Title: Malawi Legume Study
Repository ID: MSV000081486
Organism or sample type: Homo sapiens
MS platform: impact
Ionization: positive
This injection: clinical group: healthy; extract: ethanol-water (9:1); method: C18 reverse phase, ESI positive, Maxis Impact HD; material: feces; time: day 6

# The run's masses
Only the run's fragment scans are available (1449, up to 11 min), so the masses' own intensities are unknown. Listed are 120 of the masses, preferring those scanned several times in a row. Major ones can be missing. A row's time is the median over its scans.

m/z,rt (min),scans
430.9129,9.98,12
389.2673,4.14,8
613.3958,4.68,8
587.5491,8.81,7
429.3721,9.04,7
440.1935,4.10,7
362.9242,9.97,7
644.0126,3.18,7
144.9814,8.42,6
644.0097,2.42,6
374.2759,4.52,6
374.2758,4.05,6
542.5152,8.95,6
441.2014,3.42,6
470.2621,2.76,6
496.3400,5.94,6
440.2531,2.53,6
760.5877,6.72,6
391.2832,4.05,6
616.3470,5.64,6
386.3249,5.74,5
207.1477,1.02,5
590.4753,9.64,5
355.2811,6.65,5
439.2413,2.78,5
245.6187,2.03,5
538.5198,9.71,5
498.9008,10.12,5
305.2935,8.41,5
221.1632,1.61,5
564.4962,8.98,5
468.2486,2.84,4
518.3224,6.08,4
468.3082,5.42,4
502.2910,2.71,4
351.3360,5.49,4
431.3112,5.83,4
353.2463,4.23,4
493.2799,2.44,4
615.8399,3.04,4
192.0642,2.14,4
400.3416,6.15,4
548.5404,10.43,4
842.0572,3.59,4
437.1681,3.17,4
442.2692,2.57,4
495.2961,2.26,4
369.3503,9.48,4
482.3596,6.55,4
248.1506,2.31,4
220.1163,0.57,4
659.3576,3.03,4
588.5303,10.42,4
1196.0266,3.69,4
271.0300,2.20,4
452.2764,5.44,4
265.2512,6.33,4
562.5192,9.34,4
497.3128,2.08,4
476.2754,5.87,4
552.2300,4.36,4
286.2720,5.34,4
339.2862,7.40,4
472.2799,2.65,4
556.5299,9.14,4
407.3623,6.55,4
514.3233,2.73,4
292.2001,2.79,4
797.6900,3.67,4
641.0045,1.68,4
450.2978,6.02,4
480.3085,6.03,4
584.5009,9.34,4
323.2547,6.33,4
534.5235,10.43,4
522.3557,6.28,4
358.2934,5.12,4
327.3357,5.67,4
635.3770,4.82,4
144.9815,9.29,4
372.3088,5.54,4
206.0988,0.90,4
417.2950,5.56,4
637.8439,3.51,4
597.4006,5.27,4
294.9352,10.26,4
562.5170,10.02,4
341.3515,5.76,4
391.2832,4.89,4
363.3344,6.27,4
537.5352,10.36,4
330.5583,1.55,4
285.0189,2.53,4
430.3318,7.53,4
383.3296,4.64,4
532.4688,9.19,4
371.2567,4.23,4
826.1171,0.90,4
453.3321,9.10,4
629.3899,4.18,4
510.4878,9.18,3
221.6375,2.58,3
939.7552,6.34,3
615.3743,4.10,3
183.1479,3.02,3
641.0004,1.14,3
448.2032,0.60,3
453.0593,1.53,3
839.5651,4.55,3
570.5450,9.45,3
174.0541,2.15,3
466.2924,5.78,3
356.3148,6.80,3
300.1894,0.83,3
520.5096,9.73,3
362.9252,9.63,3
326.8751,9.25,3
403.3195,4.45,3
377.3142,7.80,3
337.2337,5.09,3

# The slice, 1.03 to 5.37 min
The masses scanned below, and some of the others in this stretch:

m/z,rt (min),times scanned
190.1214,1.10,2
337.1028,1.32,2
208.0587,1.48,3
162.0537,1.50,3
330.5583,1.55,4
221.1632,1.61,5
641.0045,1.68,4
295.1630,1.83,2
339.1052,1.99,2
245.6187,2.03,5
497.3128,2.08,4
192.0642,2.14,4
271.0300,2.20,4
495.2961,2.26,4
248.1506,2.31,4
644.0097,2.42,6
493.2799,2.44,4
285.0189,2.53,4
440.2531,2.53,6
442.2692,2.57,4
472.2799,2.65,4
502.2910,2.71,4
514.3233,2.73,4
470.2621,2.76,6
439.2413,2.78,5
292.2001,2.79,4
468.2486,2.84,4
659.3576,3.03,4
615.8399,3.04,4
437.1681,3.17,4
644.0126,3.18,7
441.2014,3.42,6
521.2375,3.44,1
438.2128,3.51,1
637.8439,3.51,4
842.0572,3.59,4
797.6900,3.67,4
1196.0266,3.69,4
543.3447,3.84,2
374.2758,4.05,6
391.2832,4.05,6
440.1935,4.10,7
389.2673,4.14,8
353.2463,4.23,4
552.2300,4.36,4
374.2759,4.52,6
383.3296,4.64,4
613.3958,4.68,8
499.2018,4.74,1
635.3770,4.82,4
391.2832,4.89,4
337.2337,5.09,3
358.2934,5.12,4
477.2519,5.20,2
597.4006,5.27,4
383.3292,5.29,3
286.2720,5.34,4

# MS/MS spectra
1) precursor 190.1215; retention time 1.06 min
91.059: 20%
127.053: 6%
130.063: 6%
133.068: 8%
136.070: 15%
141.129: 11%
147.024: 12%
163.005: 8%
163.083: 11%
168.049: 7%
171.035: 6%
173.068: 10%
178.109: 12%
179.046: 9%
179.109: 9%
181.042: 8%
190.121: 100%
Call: Composition C12H16NO+; not identified further. This ion alone may not settle the call.

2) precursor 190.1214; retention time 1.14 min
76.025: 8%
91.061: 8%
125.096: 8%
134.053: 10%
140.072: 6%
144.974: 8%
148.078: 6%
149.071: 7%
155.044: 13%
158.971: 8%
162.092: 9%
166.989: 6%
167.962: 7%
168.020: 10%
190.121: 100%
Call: Ion formula probably C12H16NO+. This ion alone may not settle the call.

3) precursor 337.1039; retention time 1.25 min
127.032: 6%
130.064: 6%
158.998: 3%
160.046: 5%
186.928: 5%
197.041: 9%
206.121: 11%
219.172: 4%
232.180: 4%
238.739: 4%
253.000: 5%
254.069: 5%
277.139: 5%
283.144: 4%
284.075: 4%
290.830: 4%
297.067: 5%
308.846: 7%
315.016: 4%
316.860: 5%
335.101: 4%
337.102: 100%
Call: Ion formula probably C18H18NaO5+. This ion alone may not settle the call.

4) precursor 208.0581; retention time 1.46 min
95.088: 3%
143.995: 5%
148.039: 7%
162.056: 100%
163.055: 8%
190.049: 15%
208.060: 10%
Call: Likely formula C10H9NO4 ([M+H]+, ion C10H10NO4+). A better scan would help confirm this.
Fragment ions:
- 148.039 C8H6NO2+
- 162.056 C9H8NO2+
- 190.049 C10H8NO3+
- 208.060 C10H10NO4+ precursor
Structure candidates for C10H9NO4 [M+H]+, most likely first:
- 2-(6-hydroxy-2-oxo-1,3-dihydroindol-3-yl)acetic acid, O=C(O)CC1C(=O)Nc2cc(O)ccc21, p=0.15
- 2-(5-hydroxy-2-oxo-1,3-dihydroindol-3-yl)acetic acid, O=C(O)CC1C(=O)Nc2ccc(O)cc21 (in silico), p=0.06
- not listed, p=0.79

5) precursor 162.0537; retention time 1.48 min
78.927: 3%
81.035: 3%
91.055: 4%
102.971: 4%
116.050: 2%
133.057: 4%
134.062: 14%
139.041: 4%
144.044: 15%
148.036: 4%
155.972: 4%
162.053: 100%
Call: Composition C9H8NO2+; not identified further. Possibly formed in the source.

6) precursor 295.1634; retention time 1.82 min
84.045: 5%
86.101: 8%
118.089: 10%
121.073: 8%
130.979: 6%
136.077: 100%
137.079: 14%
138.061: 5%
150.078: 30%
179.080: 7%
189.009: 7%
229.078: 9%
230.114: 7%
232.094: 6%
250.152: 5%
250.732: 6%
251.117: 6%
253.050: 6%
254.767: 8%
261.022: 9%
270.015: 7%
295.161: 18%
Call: Likely formula C15H22N2O4 ([M+H]+, ion C15H23N2O4+).
Fragment ions:
- 84.045 C4H6NO+
- 136.077 C8H10NO+
- 179.080 C9H11N2O2+
- 232.094 C13H14NO3+
- 295.161 C15H23N2O4+ precursor

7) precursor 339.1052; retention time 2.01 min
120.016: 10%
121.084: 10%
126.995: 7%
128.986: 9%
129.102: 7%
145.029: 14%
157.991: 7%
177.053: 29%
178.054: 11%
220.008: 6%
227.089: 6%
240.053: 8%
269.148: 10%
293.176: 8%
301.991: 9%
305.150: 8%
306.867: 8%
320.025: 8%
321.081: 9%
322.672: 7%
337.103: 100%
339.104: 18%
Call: Ion formula probably C16H19O8+. The call may need more than this one scan. Some main peaks are unassigned, so the spectrum may be mixed.

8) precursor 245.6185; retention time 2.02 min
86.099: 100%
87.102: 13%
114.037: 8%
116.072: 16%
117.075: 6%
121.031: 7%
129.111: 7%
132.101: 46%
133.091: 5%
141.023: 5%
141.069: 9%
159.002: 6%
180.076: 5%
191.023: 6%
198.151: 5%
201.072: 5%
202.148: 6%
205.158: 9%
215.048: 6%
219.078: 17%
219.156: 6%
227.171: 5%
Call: No formula scored well. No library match.

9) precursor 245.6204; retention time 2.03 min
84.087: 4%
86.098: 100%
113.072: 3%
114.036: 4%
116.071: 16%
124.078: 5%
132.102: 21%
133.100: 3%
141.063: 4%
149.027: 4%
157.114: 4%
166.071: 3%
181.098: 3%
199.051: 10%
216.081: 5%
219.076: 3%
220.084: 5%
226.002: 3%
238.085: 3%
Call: No formula scored well. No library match.

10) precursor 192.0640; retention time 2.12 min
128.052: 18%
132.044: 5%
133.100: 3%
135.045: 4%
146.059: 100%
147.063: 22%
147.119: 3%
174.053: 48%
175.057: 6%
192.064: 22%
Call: [M+H]+ of C10H9NO3; best candidate, uncertain: (2-oxo-2,3-dihydro-1H-indol-3-yl)acetic acid, O=C(O)CC1C(O)=Nc2ccccc21. A better scan would help confirm this.
Fragment ions:
- 132.044 C8H6NO+
- 135.045 C8H7O2+
- 146.059 C9H8NO+
- 174.053 C10H8NO2+
- 192.064 C10H10NO3+ precursor
Structure candidates for C10H9NO3 [M+H]+, most likely first:
- (2-oxo-2,3-dihydro-1H-indol-3-yl)acetic acid, O=C(O)CC1C(O)=Nc2ccccc21, p=0.57
- 5-hydroxyindole-3-acetic acid, O=C(O)Cc1c[nH]c2ccc(O)cc12, p=0.04
- not listed, p=0.39

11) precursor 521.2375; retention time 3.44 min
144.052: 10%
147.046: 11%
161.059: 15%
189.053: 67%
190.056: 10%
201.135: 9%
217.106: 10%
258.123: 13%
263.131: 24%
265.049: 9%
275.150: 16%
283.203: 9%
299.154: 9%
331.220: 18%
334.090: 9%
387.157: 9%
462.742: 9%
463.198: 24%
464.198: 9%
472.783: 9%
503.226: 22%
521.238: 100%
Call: Losses from the precursor: H2O to 503.226. Ranked ion formulas (unconfirmed): C28H33N4O6+ 0.09. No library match.

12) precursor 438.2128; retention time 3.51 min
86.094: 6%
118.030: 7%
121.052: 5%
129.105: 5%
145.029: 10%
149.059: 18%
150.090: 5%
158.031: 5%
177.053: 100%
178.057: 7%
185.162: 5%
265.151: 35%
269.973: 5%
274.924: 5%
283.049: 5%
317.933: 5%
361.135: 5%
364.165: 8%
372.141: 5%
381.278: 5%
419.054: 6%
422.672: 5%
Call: Likely formula C11H14O4 ([2M+NH4]+, ion C22H32NO8+). This ion alone may not settle the call.
Fragment ions:
- 118.030 C7H4NO+
- 145.029 C9H5O2+
- 149.059 C9H9O2+
- 150.090 C9H12NO+
- 177.053 C10H9O3+
- 372.141 C20H22NO6+

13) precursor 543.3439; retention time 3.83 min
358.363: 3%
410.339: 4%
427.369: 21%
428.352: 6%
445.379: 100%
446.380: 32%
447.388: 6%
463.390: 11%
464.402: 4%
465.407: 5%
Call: Losses from the precursor: SO3 to 463.390. Ranked ion formulas (unconfirmed): C28H51N2O6S+ 0.17. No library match.

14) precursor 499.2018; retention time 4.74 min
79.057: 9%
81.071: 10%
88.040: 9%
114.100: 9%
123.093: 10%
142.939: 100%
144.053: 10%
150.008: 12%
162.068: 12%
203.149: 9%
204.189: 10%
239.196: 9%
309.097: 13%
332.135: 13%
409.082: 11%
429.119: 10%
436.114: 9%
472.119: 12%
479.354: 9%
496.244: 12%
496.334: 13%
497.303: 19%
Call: Fragments with one fitting formula: 123.093 C7H11N2+, 88.040 C3H6NO2+, 81.071 C6H9+. No formula scored well. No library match.

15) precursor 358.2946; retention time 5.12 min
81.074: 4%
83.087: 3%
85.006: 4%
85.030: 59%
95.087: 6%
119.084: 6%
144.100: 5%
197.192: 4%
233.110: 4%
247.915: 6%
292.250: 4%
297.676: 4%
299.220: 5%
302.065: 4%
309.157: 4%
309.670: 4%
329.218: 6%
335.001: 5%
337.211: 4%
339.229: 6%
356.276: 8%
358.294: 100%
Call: Ion formula probably C20H40NO4+.
Fragment ions:
- 83.087 C6H11+
- 85.030 C4H5O2+
- 95.087 C7H11+
- 119.084 C9H11+
- 144.100 C7H14NO2+
- 292.250 C15H34NO4+
- 299.220 C17H31O4+
- 358.294 C20H40NO4+ precursor

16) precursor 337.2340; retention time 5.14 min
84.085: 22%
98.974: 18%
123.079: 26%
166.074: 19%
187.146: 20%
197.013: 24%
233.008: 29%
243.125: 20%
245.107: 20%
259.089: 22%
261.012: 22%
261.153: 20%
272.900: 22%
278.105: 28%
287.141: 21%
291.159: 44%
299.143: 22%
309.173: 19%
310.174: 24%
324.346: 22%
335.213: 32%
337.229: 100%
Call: No formula scored well. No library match.

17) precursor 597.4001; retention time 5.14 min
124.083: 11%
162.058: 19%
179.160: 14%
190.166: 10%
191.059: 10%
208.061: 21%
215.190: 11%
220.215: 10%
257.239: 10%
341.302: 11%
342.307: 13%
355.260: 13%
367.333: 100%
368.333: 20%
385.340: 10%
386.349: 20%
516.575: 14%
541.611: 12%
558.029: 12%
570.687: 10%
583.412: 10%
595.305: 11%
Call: Ion formula probably C33H57O9+. A better scan would help confirm this. Some main peaks are unassigned, so the spectrum may be mixed.

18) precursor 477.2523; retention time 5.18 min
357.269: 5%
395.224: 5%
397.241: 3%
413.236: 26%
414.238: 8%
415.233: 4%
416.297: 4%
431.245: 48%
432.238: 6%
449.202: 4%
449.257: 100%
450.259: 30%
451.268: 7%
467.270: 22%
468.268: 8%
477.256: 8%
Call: Losses from the precursor: CO to 449.257, CH2O2 to 431.245, CH2O2 + H2O to 413.236. No formula scored well. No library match.

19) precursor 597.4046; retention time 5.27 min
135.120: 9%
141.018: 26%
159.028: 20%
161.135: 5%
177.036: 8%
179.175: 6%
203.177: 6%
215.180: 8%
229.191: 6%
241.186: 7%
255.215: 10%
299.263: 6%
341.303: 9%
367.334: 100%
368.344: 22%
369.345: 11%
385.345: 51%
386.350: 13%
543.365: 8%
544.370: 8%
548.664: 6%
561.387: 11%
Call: Likely formula C33H56O9 ([M+H]+, ion C33H57O9+). A better scan would help confirm this.
Fragment ions:
- 141.018 C6H5O4+
- 159.028 C6H7O5+
- 203.177 C15H23+
- 215.180 C16H23+
- 341.303 C21H41O3+
- 367.334 C27H43+
- 385.345 C27H45O+
- 543.365 C33H51O6+

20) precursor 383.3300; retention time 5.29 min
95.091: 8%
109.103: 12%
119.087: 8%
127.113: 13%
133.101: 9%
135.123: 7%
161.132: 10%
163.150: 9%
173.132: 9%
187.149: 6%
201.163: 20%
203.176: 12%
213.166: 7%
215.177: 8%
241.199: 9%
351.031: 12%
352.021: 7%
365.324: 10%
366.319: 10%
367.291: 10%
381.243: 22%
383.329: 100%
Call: Ion formula probably C27H43O+.

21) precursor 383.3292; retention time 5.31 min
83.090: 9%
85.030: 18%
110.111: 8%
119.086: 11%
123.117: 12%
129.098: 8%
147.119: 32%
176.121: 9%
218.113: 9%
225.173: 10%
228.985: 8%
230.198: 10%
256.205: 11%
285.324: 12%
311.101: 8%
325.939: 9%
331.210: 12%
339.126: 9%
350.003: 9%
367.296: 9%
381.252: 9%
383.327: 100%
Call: Ion formula probably C27H43O+. A better scan would help confirm this.

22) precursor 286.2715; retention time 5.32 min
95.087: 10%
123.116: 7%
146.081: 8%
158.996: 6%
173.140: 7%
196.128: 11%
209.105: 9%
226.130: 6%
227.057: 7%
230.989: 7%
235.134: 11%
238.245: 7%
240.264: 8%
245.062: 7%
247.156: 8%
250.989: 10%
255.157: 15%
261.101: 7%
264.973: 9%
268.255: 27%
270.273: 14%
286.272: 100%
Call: Ion formula probably C17H36NO2+. A better scan would help confirm this.

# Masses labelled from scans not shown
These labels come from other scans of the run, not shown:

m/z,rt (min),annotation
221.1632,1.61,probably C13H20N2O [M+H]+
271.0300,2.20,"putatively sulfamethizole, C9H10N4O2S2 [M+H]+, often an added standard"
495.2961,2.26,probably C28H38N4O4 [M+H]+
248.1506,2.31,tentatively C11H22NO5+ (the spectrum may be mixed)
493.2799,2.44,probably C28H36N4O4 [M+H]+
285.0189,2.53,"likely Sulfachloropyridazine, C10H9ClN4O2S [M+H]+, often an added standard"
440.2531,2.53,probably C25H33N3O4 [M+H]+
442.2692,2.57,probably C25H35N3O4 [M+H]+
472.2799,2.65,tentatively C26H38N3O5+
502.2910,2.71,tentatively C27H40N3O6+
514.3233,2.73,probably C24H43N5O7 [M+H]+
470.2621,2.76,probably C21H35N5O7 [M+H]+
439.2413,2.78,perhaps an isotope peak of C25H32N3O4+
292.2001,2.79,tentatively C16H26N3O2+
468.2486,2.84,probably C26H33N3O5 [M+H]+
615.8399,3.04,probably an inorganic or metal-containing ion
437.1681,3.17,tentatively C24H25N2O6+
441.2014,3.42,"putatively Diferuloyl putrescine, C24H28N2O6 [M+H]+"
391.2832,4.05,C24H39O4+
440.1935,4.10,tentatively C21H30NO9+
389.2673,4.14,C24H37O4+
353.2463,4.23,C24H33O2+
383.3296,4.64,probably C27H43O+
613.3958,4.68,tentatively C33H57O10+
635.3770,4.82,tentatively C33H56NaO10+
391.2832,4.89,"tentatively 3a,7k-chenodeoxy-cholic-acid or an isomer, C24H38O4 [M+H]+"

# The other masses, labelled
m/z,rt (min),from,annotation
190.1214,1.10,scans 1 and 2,probably C12H16NO+
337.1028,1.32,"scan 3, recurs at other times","tentatively C18H18NaO5+ (perhaps background, or a peak's tail)"
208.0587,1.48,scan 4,probably C10H9NO4 [M+H]+
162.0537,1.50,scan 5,probably C9H8NO2+
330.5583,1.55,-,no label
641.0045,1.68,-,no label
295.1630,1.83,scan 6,probably C15H22N2O4 [M+H]+
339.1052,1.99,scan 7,tentatively C16H19O8+ (the spectrum may be mixed)
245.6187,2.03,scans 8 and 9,no label
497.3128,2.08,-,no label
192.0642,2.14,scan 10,"tentatively (2-oxo-2,3-dihydro-1H-indol-3-yl)acetic acid, C10H9NO3 [M+H]+"
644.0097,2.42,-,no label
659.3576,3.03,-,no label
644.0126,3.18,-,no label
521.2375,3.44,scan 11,no label
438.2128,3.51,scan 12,probably C11H14O4 [2M+NH4]+
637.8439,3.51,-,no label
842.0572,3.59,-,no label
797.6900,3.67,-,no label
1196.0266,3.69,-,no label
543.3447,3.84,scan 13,no label
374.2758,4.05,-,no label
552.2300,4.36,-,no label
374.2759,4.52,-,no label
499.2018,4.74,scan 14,no label
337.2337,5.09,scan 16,no label
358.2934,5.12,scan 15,tentatively C20H40NO4+
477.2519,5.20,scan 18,no label
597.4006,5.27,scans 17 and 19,probably C33H56O9 [M+H]+
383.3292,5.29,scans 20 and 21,tentatively C27H43O+
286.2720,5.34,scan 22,tentatively C17H36NO2+